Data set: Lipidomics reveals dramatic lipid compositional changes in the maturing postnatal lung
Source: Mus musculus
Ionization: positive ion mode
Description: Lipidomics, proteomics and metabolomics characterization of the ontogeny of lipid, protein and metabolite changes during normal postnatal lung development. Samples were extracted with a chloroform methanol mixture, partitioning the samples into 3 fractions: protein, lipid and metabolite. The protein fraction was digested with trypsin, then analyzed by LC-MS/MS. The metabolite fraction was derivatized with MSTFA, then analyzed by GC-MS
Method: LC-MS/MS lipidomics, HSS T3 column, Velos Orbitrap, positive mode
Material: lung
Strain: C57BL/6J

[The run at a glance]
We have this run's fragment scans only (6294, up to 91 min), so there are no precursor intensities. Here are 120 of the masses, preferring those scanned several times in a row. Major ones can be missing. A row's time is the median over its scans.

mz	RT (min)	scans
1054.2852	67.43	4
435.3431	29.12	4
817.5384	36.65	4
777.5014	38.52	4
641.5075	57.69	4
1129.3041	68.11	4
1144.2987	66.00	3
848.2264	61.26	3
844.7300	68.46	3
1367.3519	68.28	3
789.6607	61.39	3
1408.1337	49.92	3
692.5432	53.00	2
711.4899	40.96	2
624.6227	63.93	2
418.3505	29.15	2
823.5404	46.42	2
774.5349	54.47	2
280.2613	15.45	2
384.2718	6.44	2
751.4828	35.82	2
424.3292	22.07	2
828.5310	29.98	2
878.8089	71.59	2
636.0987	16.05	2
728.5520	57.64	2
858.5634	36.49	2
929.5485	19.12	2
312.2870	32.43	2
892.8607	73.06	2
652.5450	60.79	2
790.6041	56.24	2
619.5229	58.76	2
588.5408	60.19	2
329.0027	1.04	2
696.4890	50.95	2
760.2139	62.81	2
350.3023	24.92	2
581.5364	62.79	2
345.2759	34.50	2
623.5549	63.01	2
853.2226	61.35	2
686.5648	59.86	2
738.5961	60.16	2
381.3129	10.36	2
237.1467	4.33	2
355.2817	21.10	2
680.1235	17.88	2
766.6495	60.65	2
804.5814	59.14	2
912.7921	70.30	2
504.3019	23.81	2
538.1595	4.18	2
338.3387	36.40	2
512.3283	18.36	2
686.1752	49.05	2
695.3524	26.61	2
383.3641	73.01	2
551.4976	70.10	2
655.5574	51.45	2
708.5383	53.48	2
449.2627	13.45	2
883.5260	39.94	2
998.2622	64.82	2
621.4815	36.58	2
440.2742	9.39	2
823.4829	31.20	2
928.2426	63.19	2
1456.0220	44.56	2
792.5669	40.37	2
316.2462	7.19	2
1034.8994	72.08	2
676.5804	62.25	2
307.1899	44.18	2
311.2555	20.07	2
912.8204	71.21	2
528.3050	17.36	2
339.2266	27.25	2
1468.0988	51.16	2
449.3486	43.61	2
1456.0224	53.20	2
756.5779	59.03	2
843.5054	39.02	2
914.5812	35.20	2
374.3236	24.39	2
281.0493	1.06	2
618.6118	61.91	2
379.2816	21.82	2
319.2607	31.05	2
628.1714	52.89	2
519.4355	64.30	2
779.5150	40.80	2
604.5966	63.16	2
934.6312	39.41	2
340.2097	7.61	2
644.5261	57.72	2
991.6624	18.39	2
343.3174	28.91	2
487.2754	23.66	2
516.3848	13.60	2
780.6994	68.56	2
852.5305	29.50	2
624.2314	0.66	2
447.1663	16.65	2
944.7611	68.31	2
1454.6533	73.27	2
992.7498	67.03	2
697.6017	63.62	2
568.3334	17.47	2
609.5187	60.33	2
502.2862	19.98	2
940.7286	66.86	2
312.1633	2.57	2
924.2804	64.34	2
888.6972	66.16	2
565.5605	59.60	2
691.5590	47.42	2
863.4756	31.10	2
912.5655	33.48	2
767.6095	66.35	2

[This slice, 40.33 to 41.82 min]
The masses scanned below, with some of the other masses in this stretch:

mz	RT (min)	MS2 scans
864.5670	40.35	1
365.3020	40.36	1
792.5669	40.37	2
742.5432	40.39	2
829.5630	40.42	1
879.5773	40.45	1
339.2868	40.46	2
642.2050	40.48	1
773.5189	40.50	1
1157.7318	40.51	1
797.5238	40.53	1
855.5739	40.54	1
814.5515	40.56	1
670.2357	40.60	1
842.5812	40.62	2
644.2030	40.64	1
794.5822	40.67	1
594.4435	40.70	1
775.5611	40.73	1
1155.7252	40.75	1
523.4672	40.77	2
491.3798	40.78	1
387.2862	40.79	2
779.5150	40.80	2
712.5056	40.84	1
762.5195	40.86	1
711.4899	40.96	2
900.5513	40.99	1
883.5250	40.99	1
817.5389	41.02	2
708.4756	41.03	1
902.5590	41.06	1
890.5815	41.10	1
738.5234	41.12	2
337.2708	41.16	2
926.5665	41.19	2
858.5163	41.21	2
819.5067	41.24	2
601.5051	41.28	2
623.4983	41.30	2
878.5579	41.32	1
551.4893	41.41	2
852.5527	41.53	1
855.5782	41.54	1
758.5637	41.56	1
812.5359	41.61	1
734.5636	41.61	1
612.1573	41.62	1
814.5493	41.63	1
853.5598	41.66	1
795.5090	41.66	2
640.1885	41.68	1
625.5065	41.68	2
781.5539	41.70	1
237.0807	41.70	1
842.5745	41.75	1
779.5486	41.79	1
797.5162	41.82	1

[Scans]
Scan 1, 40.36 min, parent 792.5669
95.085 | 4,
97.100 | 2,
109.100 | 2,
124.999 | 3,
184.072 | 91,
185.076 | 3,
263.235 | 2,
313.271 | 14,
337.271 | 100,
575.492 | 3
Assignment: Tentatively the lipid PS 36:0 (C42H82NO10P, [M+H]+). This scan alone may not settle the call.
Fragment ions:
- m/z 337.271 C21H37O3+
- m/z 313.271 C19H37O3+
- m/z 184.072 C5H15NO4P+

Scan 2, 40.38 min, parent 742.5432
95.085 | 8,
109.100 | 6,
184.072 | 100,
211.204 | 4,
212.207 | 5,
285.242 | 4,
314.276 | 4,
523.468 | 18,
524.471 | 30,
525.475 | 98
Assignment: Low-mass fragments fit 109.100 C8H13+, 95.085 C7H11+. No formula scored well. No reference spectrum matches.

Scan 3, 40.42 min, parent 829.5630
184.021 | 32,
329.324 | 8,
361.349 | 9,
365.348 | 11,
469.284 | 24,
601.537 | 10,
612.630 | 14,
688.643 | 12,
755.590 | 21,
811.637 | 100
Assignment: Ion formula probably C44H82N2O10P+. Some main peaks are unassigned, so the spectrum may be mixed.

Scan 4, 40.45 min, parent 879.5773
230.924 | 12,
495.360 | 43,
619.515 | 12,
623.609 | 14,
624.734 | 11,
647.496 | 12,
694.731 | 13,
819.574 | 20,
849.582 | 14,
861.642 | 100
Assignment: Ion formula probably C48H84N2O10P+. This ion alone may not settle the call.

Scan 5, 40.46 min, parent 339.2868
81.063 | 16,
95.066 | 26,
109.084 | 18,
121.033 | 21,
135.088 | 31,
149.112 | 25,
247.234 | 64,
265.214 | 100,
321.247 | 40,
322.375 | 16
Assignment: Ion formula probably C21H39O3+. Some main peaks are unassigned, so the spectrum may be mixed.

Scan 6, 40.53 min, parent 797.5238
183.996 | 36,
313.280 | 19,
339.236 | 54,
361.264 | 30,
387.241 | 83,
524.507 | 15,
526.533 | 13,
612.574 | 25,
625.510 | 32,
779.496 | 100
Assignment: Ion formula probably C44H78O10P+. This scan alone may not settle the call.

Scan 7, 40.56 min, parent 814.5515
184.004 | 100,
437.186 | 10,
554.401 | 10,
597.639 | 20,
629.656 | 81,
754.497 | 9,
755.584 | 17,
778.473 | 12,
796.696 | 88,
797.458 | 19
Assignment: Ion formula probably C44H81NO10P+. Some main peaks are unassigned, so the spectrum may be mixed.

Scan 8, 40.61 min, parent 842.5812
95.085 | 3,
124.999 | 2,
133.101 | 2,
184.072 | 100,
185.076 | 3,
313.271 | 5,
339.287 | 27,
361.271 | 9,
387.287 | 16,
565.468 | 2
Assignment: Likely formula C46H84NO10P ([M+H]+, ion C46H85NO10P+).
Fragment ions:
- m/z 387.287 C25H39O3+
- m/z 361.271 C23H37O3+
- m/z 339.287 C21H39O3+
- m/z 313.271 C19H37O3+
- m/z 184.072 C5H15NO4P+

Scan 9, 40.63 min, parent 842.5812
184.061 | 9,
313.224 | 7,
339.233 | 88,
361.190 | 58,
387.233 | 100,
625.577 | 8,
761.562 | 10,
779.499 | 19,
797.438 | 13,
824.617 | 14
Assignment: Ion formula probably C46H85NO10P+. This scan alone may not settle the call.

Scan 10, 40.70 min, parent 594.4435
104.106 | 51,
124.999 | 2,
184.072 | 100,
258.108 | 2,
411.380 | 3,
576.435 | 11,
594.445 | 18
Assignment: Level 3: LPC 23:0 | C31H64NO7P | [M+H]+.
Fragment ions:
- m/z 594.445 precursor
- m/z 576.435 C31H63NO6P+ (H2O lost)
- m/z 184.072 C5H15NO4P+
- m/z 104.106 C5H14NO+

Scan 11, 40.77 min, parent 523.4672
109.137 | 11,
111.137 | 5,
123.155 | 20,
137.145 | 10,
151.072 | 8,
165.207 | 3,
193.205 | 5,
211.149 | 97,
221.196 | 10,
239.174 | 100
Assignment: Composition C33H63O4+; not identified further. This scan alone may not settle the call.

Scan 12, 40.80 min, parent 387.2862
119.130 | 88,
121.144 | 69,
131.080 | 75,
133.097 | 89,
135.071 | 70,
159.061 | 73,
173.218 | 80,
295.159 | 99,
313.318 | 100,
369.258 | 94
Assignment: Composition C25H39O3+; not identified further. This scan alone may not settle the call. Some main peaks are unassigned, so the spectrum may be mixed.

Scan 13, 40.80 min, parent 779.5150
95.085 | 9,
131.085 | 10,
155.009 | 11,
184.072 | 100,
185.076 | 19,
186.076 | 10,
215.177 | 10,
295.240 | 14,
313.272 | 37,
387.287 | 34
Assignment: Low-mass fragments fit 131.085 C10H11+, 95.085 C7H11+. No formula scored well. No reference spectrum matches.

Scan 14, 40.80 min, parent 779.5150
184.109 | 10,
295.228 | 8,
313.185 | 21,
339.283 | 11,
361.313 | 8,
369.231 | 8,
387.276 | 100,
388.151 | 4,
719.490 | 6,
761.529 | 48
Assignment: Ion formula probably C44H76O9P+. This ion alone may not settle the call.

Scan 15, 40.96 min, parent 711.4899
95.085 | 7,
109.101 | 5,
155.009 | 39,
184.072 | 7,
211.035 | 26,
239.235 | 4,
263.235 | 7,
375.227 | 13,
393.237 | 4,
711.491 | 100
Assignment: Ranked ion formulas (unconfirmed): C40H72O8P+ 0.69. The first would be C40H71O8P as [M+H]+. Assuming C40H72O8P+: fragment formulas: 393.237 C19H38O6P+, 375.227 C19H36O5P+, 263.235 C18H31O+, 239.235 C16H31O+, 211.035 C6H12O6P+, 155.009 C3H8O5P+, 109.101 C8H13+, 95.085 C7H11+. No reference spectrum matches.

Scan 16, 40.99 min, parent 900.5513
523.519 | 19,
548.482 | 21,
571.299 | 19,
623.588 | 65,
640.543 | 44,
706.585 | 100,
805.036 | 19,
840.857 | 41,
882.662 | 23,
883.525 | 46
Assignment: Composition C47H83NO13P+; not identified further. This ion alone may not settle the call.
Fragment ions:
- m/z 883.525 C47H80O13P+ (NH3 lost)
- m/z 706.585 C43H81NO4P+
- m/z 640.543 C45H70NO+
- m/z 571.299 C29H48O9P+
- m/z 523.519 C38H67+

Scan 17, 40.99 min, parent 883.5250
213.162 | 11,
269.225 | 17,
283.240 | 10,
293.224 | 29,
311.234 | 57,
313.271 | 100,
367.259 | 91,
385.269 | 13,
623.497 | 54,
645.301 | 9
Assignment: Lipid PI 38:6 (C47H79O13P, [M+H]+); chains and positions are not fixed.
Fragment ions:
- m/z 645.301 C31H50O12P+
- m/z 385.269 C18H42O6P+
- m/z 313.271 C19H37O3+
- m/z 311.234 C22H31O+
- m/z 293.224 C22H29+
- m/z 283.240 C21H31+
- m/z 269.225 C20H29+
- m/z 213.162 C16H21+

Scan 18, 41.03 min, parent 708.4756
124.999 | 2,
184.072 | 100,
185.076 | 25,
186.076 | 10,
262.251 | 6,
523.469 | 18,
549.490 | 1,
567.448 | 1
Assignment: Lipid PS 30:0 (C36H70NO10P, [M+H]+); chains and positions are not fixed.
Fragment ions:
- m/z 523.469 C33H63O4+
- m/z 262.251 C18H32N+
- m/z 184.072 C5H15NO4P+

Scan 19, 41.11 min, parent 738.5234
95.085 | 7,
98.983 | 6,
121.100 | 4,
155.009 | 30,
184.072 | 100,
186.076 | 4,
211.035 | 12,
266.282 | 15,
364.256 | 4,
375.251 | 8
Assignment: Ion formula probably C38H77NO10P+. This scan alone may not settle the call.
Fragment ions:
- m/z 375.251 C23H35O4+
- m/z 266.282 C18H36N+
- m/z 211.035 C6H12O6P+
- m/z 184.072 C5H15NO4P+
- m/z 155.009 C3H8O5P+
- m/z 121.100 C9H13+
- m/z 98.983 H4O4P+
- m/z 95.085 C7H11+

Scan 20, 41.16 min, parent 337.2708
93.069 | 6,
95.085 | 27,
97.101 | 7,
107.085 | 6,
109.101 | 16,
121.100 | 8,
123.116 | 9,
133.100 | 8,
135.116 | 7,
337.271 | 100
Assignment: Probably MG 18:2, C21H38O4, as [M+H-H2O]+.
Fragment ions:
- m/z 337.271 precursor
- m/z 135.116 C10H15+
- m/z 133.100 C10H13+
- m/z 123.116 C9H15+
- m/z 121.100 C9H13+
- m/z 109.101 C8H13+
- m/z 107.085 C8H11+
- m/z 97.101 C7H13+
- m/z 95.085 C7H11+
- m/z 93.069 C7H9+

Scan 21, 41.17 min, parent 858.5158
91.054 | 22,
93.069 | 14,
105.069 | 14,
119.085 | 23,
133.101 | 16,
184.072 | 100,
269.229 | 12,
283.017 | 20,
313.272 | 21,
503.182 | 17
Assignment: Likely formula C48H76NO10P ([M+H]+, ion C48H77NO10P+). This scan alone may not settle the call.
Fragment ions:
- m/z 503.182 C26H32O8P+
- m/z 313.272 C19H37O3+
- m/z 184.072 C5H15NO4P+
- m/z 133.101 C10H13+
- m/z 119.085 C9H11+
- m/z 105.069 C8H9+
- m/z 93.069 C7H9+
- m/z 91.054 C7H7+

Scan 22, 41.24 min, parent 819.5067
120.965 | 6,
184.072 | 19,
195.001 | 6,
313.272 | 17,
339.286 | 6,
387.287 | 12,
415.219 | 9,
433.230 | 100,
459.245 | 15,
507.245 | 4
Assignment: Ion formula probably C44H77NaO10P+. Class: Glycerophospholipids.
Fragment ions:
- m/z 459.245 C21H41NaO7P+
- m/z 433.230 C19H39NaO7P+
- m/z 415.219 C19H37NaO6P+
- m/z 387.287 C25H39O3+
- m/z 339.286 C21H39O3+
- m/z 313.272 C19H37O3+
- m/z 195.001 C3H9NaO6P+

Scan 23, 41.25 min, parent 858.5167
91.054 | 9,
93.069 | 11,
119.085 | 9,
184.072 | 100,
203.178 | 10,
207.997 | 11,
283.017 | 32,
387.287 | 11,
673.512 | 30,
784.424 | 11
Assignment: Fragments are those of a phosphatidylserine. Mass fits PS 42:9, C48H76NO10P, as [M+H]+.
Fragment ions:
- m/z 784.424 C44H65O10P+•
- m/z 387.287 C25H39O3+
- m/z 203.178 C15H23+
- m/z 119.085 C9H11+
- m/z 93.069 C7H9+
- m/z 91.054 C7H7+

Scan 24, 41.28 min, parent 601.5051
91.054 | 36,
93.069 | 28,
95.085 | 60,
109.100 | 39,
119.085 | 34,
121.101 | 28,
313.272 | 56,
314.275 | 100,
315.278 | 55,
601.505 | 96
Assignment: Low-mass fragments fit 121.101 C9H13+, 119.085 C9H11+, 109.100 C8H13+, 95.085 C7H11+, 93.069 C7H9+, 91.054 C7H7+. No formula scored well. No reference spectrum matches.

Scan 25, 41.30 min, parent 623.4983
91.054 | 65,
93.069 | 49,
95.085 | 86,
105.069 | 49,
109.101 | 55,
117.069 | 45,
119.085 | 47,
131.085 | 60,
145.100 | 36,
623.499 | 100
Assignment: Likely formula C41H68O5 ([M+H-H2O]+, ion C41H67O4+). Class: Glycerolipids.
Fragment ions:
- m/z 623.499 precursor
- m/z 145.100 C11H13+
- m/z 131.085 C10H11+
- m/z 119.085 C9H11+
- m/z 117.069 C9H9+
- m/z 109.101 C8H13+
- m/z 105.069 C8H9+
- m/z 95.085 C7H11+
- m/z 93.069 C7H9+
- m/z 91.054 C7H7+

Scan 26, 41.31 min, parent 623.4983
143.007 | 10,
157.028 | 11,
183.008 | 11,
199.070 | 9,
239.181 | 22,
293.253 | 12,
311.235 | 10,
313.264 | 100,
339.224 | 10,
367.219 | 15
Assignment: Composition C41H67O4+; not identified further. This scan alone may not settle the call. Some main peaks are unassigned, so the spectrum may be mixed.

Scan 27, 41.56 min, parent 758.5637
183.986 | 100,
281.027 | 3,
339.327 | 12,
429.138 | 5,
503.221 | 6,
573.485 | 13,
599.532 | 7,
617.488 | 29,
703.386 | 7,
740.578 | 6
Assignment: Ion formula probably C42H81NO8P+. This scan alone may not settle the call. Some main peaks are unassigned, so the spectrum may be mixed.

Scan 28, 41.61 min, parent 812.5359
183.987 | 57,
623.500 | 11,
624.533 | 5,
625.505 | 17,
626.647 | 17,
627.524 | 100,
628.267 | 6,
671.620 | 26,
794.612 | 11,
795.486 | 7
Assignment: Probably PS 38:4, C44H78NO10P, as [M+H]+.
Fragment ions:
- m/z 624.533 C41H70NO3+
- m/z 623.500 C41H67O4+

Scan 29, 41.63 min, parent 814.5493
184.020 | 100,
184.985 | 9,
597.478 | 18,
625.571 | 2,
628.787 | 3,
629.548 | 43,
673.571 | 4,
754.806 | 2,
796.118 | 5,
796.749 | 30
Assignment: Lipid: PS 38:3 (C44H80NO10P, [M+H]+).
Fragment ions:
- m/z 673.571 C43H77O5+
- m/z 629.548 C41H73O4+

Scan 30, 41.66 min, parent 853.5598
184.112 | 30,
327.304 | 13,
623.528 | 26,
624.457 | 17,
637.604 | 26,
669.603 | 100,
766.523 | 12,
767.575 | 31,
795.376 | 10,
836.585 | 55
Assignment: Ion formula probably C46H82N2O10P+. This ion alone may not settle the call.

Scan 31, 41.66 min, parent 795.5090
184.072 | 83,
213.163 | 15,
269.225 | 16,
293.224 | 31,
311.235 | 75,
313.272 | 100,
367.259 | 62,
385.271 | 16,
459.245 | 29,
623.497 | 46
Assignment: No formula scored well. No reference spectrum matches.

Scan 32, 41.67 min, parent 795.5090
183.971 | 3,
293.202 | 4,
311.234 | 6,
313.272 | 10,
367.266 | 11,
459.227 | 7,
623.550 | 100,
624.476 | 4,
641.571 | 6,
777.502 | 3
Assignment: Composition C44H76O10P+; not identified further. This scan alone may not settle the call.

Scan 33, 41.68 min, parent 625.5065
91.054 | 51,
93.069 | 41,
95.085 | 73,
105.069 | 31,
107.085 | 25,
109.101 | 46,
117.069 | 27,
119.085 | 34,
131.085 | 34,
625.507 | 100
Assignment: Low-mass fragments fit 131.085 C10H11+, 119.085 C9H11+, 117.069 C9H9+, 109.101 C8H13+, 107.085 C8H11+, 105.069 C8H9+, 95.085 C7H11+, 93.069 C7H9+, 91.054 C7H7+. No formula scored well. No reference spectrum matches.

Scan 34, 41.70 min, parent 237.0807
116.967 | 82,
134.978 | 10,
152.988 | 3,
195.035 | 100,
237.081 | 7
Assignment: Likely inorganic or metal-containing ion.

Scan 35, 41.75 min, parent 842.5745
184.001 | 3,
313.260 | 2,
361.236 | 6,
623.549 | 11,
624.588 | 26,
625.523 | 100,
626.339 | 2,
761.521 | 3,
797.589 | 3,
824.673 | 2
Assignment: Tentatively the lipid PS 40:4 (C46H82NO10P, [M+H]+). What was isolated is the M+2 isotope of that ion.

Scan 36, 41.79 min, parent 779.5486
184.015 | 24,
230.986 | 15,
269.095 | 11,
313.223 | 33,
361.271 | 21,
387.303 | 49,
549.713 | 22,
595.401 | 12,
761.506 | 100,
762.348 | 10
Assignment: Ion formula probably C40H80N2O10P+. This scan alone may not settle the call.

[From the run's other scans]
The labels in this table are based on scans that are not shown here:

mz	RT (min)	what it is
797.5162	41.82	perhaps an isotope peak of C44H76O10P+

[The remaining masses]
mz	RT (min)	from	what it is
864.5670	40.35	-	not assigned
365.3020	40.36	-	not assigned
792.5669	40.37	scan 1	tentatively PS 36:0, C42H82NO10P [M+H]+
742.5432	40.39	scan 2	not assigned
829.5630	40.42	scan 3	tentatively C44H82N2O10P+ (the spectrum may be mixed)
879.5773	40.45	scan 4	tentatively C48H84N2O10P+
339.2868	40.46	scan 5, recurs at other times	tentatively C21H39O3+ (the spectrum may be mixed) (perhaps background, or a peak's tail)
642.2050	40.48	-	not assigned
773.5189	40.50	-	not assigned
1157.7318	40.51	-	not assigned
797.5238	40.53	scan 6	tentatively C44H78O10P+
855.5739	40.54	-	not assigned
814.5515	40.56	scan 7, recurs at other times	tentatively C44H81NO10P+ (the spectrum may be mixed) (perhaps background, or a peak's tail)
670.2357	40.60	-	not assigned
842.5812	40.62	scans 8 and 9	probably C46H84NO10P [M+H]+
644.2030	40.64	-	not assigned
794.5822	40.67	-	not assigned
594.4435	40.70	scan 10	LPC 23:0, C31H64NO7P [M+H]+
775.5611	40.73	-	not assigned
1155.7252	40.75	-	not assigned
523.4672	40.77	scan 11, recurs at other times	probably C33H63O4+ (perhaps background, or a peak's tail)
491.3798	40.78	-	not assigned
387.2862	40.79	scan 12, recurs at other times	probably C25H39O3+ (the spectrum may be mixed) (perhaps background, or a peak's tail)
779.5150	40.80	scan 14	tentatively C44H76O9P+
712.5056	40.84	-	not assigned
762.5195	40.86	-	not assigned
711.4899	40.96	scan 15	not assigned
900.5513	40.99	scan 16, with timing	probably [M+NH4]+ of the molecule that gives 883.5250 (PI 38:6)
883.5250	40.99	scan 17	PI 38:6, C47H79O13P [M+H]+
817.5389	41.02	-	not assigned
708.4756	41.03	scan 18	PS 30:0, C36H70NO10P [M+H]+
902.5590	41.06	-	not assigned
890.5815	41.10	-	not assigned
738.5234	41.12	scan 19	tentatively C38H77NO10P+
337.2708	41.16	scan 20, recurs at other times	likely MG 18:2, C21H38O4 [M+H-H2O]+ (perhaps background, or a peak's tail)
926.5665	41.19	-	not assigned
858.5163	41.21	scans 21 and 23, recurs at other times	PS 42:9, C48H76NO10P [M+H]+ (perhaps background, or a peak's tail)
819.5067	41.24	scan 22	tentatively C44H77NaO10P+
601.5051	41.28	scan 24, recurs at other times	not assigned (perhaps background, or a peak's tail)
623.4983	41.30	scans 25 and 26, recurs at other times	probably C41H68O5 [M+H-H2O]+ (perhaps background, or a peak's tail)
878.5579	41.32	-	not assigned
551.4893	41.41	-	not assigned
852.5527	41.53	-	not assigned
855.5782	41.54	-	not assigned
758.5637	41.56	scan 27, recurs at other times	tentatively C42H81NO8P+ (the spectrum may be mixed) (perhaps background, or a peak's tail)
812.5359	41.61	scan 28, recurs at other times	likely PS 38:4, C44H78NO10P [M+H]+ (perhaps background, or a peak's tail)
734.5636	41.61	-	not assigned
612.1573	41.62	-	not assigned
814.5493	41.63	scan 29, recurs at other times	PS 38:3, C44H80NO10P [M+H]+ (perhaps background, or a peak's tail)
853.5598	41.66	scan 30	tentatively C46H82N2O10P+
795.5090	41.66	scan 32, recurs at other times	probably C44H76O10P+ (perhaps background, or a peak's tail)
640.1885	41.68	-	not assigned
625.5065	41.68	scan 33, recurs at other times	not assigned (perhaps background, or a peak's tail)
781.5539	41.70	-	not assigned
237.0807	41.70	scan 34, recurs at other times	probably an inorganic or metal-containing ion (perhaps background, or a peak's tail)
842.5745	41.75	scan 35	perhaps an isotope peak of C46H83NO10P+
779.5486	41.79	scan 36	tentatively C40H80N2O10P+

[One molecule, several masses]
- At 40.99 min, 2 masses probably come from one molecule, PI 38:6 (C47H79O13P): 883.5250 [M+H]+ and 900.5513 [M+NH4]+.